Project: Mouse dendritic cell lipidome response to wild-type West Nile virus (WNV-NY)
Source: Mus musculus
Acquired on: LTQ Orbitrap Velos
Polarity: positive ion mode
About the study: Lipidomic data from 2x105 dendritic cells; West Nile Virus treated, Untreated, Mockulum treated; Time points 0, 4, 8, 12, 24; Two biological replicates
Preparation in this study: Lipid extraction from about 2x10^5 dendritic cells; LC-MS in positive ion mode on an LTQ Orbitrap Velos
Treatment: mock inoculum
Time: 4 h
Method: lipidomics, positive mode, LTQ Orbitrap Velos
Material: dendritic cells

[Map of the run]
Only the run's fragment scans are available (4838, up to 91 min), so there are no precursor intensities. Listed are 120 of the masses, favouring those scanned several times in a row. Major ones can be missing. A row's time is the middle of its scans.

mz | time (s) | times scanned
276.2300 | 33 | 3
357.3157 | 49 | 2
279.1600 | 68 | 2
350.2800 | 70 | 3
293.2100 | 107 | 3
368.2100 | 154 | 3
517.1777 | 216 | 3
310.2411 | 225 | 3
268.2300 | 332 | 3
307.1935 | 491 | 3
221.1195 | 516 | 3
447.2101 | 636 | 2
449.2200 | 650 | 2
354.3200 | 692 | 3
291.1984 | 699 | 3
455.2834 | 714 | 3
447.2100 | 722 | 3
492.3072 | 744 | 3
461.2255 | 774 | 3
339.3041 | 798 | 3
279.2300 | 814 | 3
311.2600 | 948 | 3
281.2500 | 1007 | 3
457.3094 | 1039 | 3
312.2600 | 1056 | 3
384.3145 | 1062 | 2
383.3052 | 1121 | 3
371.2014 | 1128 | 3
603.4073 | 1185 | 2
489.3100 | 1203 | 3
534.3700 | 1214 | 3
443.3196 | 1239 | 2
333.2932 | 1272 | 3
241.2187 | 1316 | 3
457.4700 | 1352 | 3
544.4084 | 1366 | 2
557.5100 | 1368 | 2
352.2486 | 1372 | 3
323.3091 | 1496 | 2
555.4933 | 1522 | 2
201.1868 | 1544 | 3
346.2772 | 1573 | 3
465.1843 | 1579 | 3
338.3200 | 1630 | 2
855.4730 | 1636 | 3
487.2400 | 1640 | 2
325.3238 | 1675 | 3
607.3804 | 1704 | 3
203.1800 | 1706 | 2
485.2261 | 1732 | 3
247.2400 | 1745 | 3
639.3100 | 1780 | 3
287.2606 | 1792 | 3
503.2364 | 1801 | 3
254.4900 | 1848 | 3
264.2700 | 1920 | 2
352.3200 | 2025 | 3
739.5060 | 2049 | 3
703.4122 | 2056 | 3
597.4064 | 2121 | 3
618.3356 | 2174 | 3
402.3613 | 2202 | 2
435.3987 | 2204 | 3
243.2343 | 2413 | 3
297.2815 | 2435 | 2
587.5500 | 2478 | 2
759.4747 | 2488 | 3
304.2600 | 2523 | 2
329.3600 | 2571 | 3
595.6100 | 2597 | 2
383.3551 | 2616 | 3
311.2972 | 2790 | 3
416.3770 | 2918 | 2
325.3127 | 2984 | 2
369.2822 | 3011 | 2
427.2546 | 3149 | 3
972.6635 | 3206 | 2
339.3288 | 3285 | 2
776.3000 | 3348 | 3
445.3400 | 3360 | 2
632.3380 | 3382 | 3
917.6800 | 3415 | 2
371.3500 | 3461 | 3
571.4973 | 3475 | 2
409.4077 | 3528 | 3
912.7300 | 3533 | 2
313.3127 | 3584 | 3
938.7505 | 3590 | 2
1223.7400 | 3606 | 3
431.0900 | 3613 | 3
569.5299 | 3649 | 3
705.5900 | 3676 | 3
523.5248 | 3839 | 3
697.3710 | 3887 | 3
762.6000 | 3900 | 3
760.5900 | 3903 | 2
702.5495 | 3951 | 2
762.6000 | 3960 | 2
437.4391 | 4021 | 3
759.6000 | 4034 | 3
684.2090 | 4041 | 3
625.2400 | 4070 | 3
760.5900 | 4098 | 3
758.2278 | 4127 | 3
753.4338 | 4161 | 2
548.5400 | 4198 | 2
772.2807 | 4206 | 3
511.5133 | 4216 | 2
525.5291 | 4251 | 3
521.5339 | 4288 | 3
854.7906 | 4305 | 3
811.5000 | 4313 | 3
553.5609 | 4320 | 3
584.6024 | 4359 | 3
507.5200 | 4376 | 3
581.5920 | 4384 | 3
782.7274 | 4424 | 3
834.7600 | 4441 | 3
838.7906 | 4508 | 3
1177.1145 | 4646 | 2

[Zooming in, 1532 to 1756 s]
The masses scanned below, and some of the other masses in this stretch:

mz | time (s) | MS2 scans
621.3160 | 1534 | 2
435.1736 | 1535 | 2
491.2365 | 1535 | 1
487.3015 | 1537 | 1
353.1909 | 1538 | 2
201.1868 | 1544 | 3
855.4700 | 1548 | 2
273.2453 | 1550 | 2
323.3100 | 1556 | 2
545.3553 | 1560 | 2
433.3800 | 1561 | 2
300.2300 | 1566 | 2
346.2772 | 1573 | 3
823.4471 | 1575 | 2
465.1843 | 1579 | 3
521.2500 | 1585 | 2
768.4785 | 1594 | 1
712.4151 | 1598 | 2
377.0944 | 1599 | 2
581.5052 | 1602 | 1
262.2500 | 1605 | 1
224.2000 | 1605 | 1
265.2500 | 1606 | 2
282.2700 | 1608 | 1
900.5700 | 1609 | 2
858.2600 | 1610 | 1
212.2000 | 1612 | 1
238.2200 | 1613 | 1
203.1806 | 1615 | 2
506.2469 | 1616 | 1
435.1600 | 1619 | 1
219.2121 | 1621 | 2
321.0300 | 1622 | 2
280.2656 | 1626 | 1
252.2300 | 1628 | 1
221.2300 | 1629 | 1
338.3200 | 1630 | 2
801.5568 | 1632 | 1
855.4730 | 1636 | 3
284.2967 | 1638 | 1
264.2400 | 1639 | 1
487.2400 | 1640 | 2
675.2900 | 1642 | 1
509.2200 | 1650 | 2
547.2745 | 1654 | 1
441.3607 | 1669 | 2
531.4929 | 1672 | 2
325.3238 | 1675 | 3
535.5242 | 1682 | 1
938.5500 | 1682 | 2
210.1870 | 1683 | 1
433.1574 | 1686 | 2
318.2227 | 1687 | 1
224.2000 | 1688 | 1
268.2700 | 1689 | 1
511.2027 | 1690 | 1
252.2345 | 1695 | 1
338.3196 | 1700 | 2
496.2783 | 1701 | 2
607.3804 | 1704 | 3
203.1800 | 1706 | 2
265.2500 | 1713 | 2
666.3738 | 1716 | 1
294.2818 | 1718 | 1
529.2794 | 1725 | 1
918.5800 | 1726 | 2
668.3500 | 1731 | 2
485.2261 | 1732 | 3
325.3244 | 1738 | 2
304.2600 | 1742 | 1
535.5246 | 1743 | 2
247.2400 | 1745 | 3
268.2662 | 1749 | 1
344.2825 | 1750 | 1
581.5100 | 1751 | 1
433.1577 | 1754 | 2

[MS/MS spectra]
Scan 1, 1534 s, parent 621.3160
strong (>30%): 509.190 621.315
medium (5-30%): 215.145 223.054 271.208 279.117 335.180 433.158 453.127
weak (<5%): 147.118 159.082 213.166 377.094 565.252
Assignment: C33H51O7P2+; most likely C33H50O7P2 as [M+H]+. No structure assigned.
Peak assignments: 147.118 C11H15+ | 159.082 C11H11O+ | 213.166 C16H21+ | 215.145 C15H19O+ | 223.054 C11H12O3P+ | 271.208 C19H27O+ | 279.117 C15H20O3P+ | 335.180 C19H28O3P+ | 377.094 C15H23O7P2+ | 433.158 C19H31O7P2+ | 453.127 C21H27O7P2+ | 509.190 C25H35O7P2+ | 565.252 C29H43O7P2+ (C4H8 lost) | 621.315 precursor

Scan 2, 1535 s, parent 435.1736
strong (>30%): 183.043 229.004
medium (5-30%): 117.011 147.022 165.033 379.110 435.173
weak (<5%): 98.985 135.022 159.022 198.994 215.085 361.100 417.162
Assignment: C19H33O7P2+; most likely C19H32O7P2 as [M+H]+. No structure assigned.
Peak assignments: 147.022 C5H8O3P+ | 165.033 C5H10O4P+ | 229.004 C5H11O6P2+ | 379.110 C15H25O7P2+ (C4H8 lost) | 435.173 precursor
Candidates for C19H32O7P2 [M+H]+, with the chance of each: CC(C)(C)c1ccc(OP2OCC(CO)(COP(O)O)CO2)c(C(C)(C)C)c1 (in silico) (20%) | other (80%)

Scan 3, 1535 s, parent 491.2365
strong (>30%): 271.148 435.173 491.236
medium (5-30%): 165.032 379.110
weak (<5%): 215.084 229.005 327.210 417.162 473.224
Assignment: Formula candidates: C23H41O7P2+ 0.78. If right, neutral C23H40O7P2, [M+H]+. If C23H41O7P2+: fragments: 435.173 C19H33O7P2+, 379.110 C15H25O7P2+, 271.148 C14H24O3P+, 165.032 C5H10O4P+. Precursor loses C4H8 to 435.173.

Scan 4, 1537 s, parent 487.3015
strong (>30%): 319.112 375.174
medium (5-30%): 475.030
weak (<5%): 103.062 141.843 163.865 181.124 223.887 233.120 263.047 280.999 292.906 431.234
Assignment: C29H44O4P+; most likely C29H43O4P as [M+H]+. No structure assigned. Likely class: Organic phosphoric acids and derivatives.
Peak assignments: 319.112 C17H20O4P+ | 375.174 C21H28O4P+
Candidates for C29H43O4P [M+H]+, with the chance of each: CC(C)(C)c1cc2c(c(C(C)(C)C)c1)OP(=O)(O)Oc1c(cc(C(C)(C)C)cc1C(C)(C)C)C2 (53%) | CC(C)(C)c1ccc2c(C(C)(C)C)c1Cc1c(C(C)(C)C)ccc(c1C(C)(C)C)OP(=O)(O)O2 (4%) | COP1(=O)Oc2c(cc(C(C)(C)C)cc2C(C)(C)C)-c2cc(C(C)(C)C)cc(C(C)(C)C)c2O1 (4%) | CC(C)(C)c1cc2c(c(C(C)(C)C)c1)Cc1c(cc(C(C)(C)C)cc1C(C)(C)C)OP(=O)(O)O2 (4%) | other (35%)

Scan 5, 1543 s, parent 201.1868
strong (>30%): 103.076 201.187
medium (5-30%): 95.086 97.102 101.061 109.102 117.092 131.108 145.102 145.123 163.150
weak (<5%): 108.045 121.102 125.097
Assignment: C12H25O2+; most likely C12H24O2 as [M+H]+. No structure assigned.
Peak assignments: 95.086 C7H11+ | 97.102 C7H13+ | 101.061 C5H9O2+ | 103.076 C5H11O2+ (C7H14 lost) | 109.102 C8H13+ | 117.092 C6H13O2+ (C6H12 lost) | 121.102 C9H13+ | 131.108 C7H15O2+ (C5H10 lost) | 145.123 C8H17O2+ (C4H8 lost) | 201.187 precursor
Candidates for C12H24O2 [M+H]+, with the chance of each: Methyl undecanoate, CCCCCCCCCCC(=O)OC (13%) | Dodecanoic acid, CCCCCCCCCCCC(=O)O (9%) | other (78%)

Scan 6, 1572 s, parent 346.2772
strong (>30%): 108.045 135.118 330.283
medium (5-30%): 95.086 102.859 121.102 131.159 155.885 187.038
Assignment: Composition C22H36NO2+; not identified further.
Peak assignments: 95.086 C7H11+ | 108.045 C6H6NO+ | 121.102 C9H13+ | 135.118 C10H15+

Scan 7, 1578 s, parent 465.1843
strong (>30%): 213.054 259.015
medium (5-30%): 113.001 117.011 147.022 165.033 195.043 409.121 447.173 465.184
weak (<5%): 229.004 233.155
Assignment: Formula candidates: C20H35O8P2+ 0.73. If right, neutral C20H34O8P2, [M+H]+. If C20H35O8P2+: assigned ions: 447.173 C20H33O7P2+, 409.121 C16H27O8P2+, 259.015 C6H13O7P2+, 195.043 C6H12O5P+, 165.033 C5H10O4P+, 147.022 C5H8O3P+, 113.001 CH6O4P+.

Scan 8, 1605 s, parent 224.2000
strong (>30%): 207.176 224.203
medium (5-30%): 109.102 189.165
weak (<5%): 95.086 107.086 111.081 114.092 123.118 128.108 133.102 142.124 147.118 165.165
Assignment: Tentatively the lipid FA 14:2 amide (C14H25NO, [M+H]+).
Peak assignments: 95.086 C7H11+ | 107.086 C8H11+ | 109.102 C8H13+ | 111.081 C7H11O+ | 114.092 C6H12NO+ | 123.118 C9H15+ | 128.108 C7H14NO+ (C7H12 lost) | 142.124 C8H16NO+ (C6H10 lost) | 147.118 C11H15+ | 165.165 C12H21+ (C2H5NO lost) | 189.165 C14H21+ (H2O + NH3 lost) | 207.176 C14H23O+ (NH3 lost) | 224.203 precursor

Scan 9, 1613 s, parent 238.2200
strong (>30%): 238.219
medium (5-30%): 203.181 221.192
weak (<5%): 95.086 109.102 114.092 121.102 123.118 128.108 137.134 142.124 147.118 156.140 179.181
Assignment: Composition C15H28NO+; not identified further.
Peak assignments: 95.086 C7H11+ | 109.102 C8H13+ | 114.092 C6H12NO+ | 121.102 C9H13+ | 123.118 C9H15+ | 128.108 C7H14NO+ | 137.134 C10H17+ | 142.124 C8H16NO+ (C7H12 lost) | 156.140 C9H18NO+ (C6H10 lost) | 179.181 C13H23+ (C2H5NO lost) | 203.181 C15H23+ (H2O + NH3 lost) | 221.192 C15H25O+ (NH3 lost) | 238.219 precursor

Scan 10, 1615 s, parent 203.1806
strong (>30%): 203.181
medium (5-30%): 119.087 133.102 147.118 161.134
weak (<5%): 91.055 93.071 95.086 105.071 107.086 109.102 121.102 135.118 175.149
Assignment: Composition C15H23+; not identified further.
Peak assignments: 91.055 C7H7+ | 93.071 C7H9+ | 95.086 C7H11+ | 105.071 C8H9+ (C7H14 lost) | 107.086 C8H11+ (C7H12 lost) | 109.102 C8H13+ (C7H10 lost) | 119.087 C9H11+ (C6H12 lost) | 121.102 C9H13+ (C6H10 lost) | 133.102 C10H13+ (C5H10 lost) | 135.118 C10H15+ (C5H8 lost) | 147.118 C11H15+ (C4H8 lost) | 161.134 C12H17+ (C3H6 lost) | 175.149 C13H19+ (C2H4 lost) | 203.181 precursor

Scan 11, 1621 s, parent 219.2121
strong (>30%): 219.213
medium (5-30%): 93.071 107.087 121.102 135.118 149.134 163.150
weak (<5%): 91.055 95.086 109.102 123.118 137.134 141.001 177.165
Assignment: Composition C16H27+; not identified further.
Peak assignments: 91.055 C7H7+ | 93.071 C7H9+ | 95.086 C7H11+ | 107.087 C8H11+ | 109.102 C8H13+ | 121.102 C9H13+ (C7H14 lost) | 123.118 C9H15+ (C7H12 lost) | 135.118 C10H15+ (C6H12 lost) | 137.134 C10H17+ (C6H10 lost) | 149.134 C11H17+ (C5H10 lost) | 163.150 C12H19+ (C4H8 lost) | 177.165 C13H21+ (C3H6 lost) | 219.213 precursor

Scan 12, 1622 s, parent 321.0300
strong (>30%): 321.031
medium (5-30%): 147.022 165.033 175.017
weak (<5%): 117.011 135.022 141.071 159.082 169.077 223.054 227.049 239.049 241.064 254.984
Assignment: Reads as metal adduct ion.

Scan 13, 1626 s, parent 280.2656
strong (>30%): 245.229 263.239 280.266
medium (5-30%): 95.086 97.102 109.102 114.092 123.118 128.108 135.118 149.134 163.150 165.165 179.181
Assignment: Tentatively the lipid FA 18:2 amide (C18H33NO, [M+H]+).
Peak assignments: 95.086 C7H11+ | 97.102 C7H13+ | 109.102 C8H13+ | 114.092 C6H12NO+ | 123.118 C9H15+ | 128.108 C7H14NO+ | 135.118 C10H15+ | 149.134 C11H17+ | 163.150 C12H19+ | 165.165 C12H21+ | 179.181 C13H23+ | 245.229 C18H29+ (H2O + NH3 lost) | 263.239 C18H31O+ (NH3 lost) | 280.266 precursor

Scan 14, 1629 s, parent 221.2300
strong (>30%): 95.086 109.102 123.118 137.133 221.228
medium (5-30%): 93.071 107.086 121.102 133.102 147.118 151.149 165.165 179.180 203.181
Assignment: Composition C16H29+; not identified further.
Peak assignments: 93.071 C7H9+ | 95.086 C7H11+ | 107.086 C8H11+ | 109.102 C8H13+ | 121.102 C9H13+ | 123.118 C9H15+ (C7H14 lost) | 137.133 C10H17+ (C6H12 lost) | 151.149 C11H19+ (C5H10 lost) | 165.165 C12H21+ (C4H8 lost) | 179.180 C13H23+ (C3H6 lost) | 221.228 precursor

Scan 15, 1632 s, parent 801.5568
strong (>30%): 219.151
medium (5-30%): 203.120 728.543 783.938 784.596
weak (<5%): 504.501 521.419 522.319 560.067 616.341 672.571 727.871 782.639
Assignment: Tentative composition C48H73N4O6+. This ion alone may not settle the call.
Peak assignments: 203.120 C12H15N2O+ | 219.151 C13H19N2O+ | 728.543 C46H70N3O4+ (C2H3NO2 lost)

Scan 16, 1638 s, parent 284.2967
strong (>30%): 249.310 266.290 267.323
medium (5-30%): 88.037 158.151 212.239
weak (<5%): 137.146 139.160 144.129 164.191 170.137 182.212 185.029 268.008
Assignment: Tentative composition C18H38NO+.

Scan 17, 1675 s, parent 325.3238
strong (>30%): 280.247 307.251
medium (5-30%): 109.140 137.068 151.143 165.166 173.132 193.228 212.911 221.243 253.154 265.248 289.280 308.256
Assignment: Tentative composition C20H41N2O+. A better scan would help confirm this. Some main peaks are unassigned, so the spectrum may be mixed.

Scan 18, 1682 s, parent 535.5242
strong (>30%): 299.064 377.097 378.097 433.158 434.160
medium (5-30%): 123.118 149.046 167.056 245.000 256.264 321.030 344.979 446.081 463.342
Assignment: Fragments with one fitting formula: 149.046 C5H9O5+, 123.118 C9H15+.

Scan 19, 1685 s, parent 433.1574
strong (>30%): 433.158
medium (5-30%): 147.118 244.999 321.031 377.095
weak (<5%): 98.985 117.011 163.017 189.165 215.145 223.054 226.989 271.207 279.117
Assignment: Formula candidates: C24H27NaO4P+ 0.16. Precursor loses C4H8 to 377.095. Fragments with one fitting formula: 147.118 C11H15+.

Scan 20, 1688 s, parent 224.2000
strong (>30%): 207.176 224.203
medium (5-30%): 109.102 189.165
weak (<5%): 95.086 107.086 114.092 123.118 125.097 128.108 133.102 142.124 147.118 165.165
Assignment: Tentatively the lipid FA 14:2 amide (C14H25NO, [M+H]+).
Peak assignments: 95.086 C7H11+ | 107.086 C8H11+ | 109.102 C8H13+ | 114.092 C6H12NO+ | 123.118 C9H15+ | 125.097 C8H13O+ (C6H13N lost) | 128.108 C7H14NO+ (C7H12 lost) | 142.124 C8H16NO+ (C6H10 lost) | 147.118 C11H15+ | 165.165 C12H21+ (C2H5NO lost) | 189.165 C14H21+ (H2O + NH3 lost) | 207.176 C14H23O+ (NH3 lost) | 224.203 precursor

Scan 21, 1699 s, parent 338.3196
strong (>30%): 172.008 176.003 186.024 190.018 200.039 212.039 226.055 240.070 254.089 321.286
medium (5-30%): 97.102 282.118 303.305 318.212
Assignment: Fragments with one fitting formula: 97.102 C7H13+.

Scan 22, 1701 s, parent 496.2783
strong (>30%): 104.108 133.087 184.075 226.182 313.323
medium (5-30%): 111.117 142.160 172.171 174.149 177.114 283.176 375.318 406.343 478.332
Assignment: Fragments with one fitting formula: 172.171 C10H22NO+, 142.160 C9H20N+, 133.087 C6H13O3+, 104.108 C5H14NO+. Often a marker: 133.087 (polyethylene glycol unit), 104.108 (choline); isomers are possible.

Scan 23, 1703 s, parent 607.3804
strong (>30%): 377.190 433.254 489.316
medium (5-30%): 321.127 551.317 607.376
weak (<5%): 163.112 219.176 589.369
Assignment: Formula candidates: C34H56O7P+ 0.90; C39H52NaO4+ 0.08. If right, neutral C34H55O7P, [M+H]+. If C34H56O7P+: fragments: 551.317 C30H48O7P+, 489.316 C29H46O4P+, 433.254 C25H38O4P+, 377.190 C21H30O4P+, 321.127 C17H22O4P+, 219.176 C15H23O+.

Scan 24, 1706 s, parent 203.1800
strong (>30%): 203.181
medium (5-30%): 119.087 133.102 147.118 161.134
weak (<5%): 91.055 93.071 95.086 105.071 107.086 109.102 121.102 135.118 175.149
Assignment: Composition C15H23+; not identified further.
Peak assignments: 91.055 C7H7+ | 93.071 C7H9+ | 95.086 C7H11+ | 105.071 C8H9+ (C7H14 lost) | 107.086 C8H11+ (C7H12 lost) | 109.102 C8H13+ (C7H10 lost) | 119.087 C9H11+ (C6H12 lost) | 121.102 C9H13+ (C6H10 lost) | 133.102 C10H13+ (C5H10 lost) | 135.118 C10H15+ (C5H8 lost) | 147.118 C11H15+ (C4H8 lost) | 161.134 C12H17+ (C3H6 lost) | 175.149 C13H19+ (C2H4 lost) | 203.181 precursor

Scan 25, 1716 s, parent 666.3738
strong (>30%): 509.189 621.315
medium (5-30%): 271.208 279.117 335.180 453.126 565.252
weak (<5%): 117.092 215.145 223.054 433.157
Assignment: Formula candidates: C29H57NNaO14+ 0.08. Precursor loses C2H7N to 621.315.

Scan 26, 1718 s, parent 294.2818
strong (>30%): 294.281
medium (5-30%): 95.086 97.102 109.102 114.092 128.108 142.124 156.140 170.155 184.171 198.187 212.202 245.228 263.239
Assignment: Composition C19H36NO+; not identified further.
Peak assignments: 95.086 C7H11+ | 97.102 C7H13+ | 109.102 C8H13+ | 114.092 C6H12NO+ | 128.108 C7H14NO+ | 142.124 C8H16NO+ | 156.140 C9H18NO+ | 170.155 C10H20NO+ | 184.171 C11H22NO+ | 198.187 C12H24NO+ (C7H12 lost) | 212.202 C13H26NO+ (C6H10 lost) | 245.228 C18H29+ | 263.239 C18H31O+ (CH5N lost) | 294.281 precursor

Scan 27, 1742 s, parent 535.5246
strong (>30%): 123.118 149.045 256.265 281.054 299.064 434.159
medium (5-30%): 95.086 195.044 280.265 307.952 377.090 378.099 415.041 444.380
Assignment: Fragments with one fitting formula: 123.118 C9H15+, 95.086 C7H11+.

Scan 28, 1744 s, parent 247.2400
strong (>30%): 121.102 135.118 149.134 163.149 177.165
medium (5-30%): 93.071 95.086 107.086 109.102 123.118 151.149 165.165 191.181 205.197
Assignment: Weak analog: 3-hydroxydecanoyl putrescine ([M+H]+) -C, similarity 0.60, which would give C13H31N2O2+. Formula candidates: C13H31N2O2+ 0.08.

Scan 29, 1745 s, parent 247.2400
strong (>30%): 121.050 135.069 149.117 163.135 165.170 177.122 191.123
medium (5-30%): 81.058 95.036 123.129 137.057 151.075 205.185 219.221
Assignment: No annotation.

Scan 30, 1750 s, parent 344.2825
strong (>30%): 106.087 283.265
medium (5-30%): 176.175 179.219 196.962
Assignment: Composition C19H38NO4+; not identified further.
Peak assignments: 106.087 C4H12NO2+ | 283.265 C18H35O2+ (CH3NO2 lost)

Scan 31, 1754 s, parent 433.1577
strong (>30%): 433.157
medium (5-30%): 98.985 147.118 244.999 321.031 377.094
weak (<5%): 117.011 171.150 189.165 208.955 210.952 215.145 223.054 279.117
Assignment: Formula candidates: C24H27NaO4P+ 0.09. Precursor loses C4H8 to 377.094. Fragments with one fitting formula: 171.150 C9H19N2O+, 147.118 C11H15+.

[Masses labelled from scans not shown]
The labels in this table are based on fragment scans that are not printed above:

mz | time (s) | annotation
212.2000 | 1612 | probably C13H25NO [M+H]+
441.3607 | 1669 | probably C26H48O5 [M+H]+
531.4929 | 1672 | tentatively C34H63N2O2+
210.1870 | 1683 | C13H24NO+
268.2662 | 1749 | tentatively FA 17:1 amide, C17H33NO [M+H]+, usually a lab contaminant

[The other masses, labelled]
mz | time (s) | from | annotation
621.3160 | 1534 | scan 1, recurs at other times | probably C33H50O7P2 [M+H]+ (perhaps background, or a peak's tail)
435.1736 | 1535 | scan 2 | probably C19H32O7P2 [M+H]+
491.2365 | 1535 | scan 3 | unknown
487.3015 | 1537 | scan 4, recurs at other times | probably C29H43O4P [M+H]+ (perhaps background, or a peak's tail)
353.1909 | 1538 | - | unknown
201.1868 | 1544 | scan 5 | probably C12H24O2 [M+H]+
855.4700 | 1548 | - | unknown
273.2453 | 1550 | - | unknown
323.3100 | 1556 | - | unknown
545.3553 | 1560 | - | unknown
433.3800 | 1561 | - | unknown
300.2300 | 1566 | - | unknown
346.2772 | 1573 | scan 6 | C22H36NO2+
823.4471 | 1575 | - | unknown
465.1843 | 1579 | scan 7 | unknown
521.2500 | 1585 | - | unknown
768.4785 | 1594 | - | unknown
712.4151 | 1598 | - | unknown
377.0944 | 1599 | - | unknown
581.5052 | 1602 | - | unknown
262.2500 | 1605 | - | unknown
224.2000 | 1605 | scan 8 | tentatively FA 14:2 amide, C14H25NO [M+H]+
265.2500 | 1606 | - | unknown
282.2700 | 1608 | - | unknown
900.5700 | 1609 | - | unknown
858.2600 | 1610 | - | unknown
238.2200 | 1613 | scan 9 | C15H28NO+
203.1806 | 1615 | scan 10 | C15H23+
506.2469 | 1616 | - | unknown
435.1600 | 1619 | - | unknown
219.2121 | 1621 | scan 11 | C16H27+
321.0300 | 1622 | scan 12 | probably a metal adduct ion
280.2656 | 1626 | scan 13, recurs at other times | tentatively FA 18:2 amide, C18H33NO [M+H]+ (perhaps background, or a peak's tail)
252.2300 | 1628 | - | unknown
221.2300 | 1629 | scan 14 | C16H29+
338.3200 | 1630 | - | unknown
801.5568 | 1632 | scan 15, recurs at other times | tentatively C48H73N4O6+ (perhaps background, or a peak's tail)
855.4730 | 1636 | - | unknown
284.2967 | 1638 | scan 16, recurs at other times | tentatively C18H38NO+ (perhaps background, or a peak's tail)
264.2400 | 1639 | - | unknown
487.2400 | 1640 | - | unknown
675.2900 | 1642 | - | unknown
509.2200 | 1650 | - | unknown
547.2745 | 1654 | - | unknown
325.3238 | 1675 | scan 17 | tentatively C20H41N2O+ (the spectrum may be mixed)
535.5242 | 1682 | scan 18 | unknown
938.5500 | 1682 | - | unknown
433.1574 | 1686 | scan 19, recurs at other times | unknown (perhaps background, or a peak's tail)
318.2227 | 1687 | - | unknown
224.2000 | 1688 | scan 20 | tentatively FA 14:2 amide, C14H25NO [M+H]+
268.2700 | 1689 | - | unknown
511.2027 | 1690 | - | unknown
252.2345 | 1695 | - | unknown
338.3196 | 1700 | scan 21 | unknown
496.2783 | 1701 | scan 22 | unknown
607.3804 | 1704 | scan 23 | unknown
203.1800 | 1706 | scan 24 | C15H23+
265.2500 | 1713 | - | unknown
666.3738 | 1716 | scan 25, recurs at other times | unknown (perhaps background, or a peak's tail)
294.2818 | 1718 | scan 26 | C19H36NO+
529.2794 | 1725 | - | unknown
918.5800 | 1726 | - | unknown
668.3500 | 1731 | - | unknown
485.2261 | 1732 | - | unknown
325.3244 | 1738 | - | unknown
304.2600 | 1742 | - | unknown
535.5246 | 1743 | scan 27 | unknown
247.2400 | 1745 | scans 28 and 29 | unknown
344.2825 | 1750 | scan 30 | C19H38NO4+
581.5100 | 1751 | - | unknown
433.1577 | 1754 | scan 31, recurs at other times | unknown (perhaps background, or a peak's tail)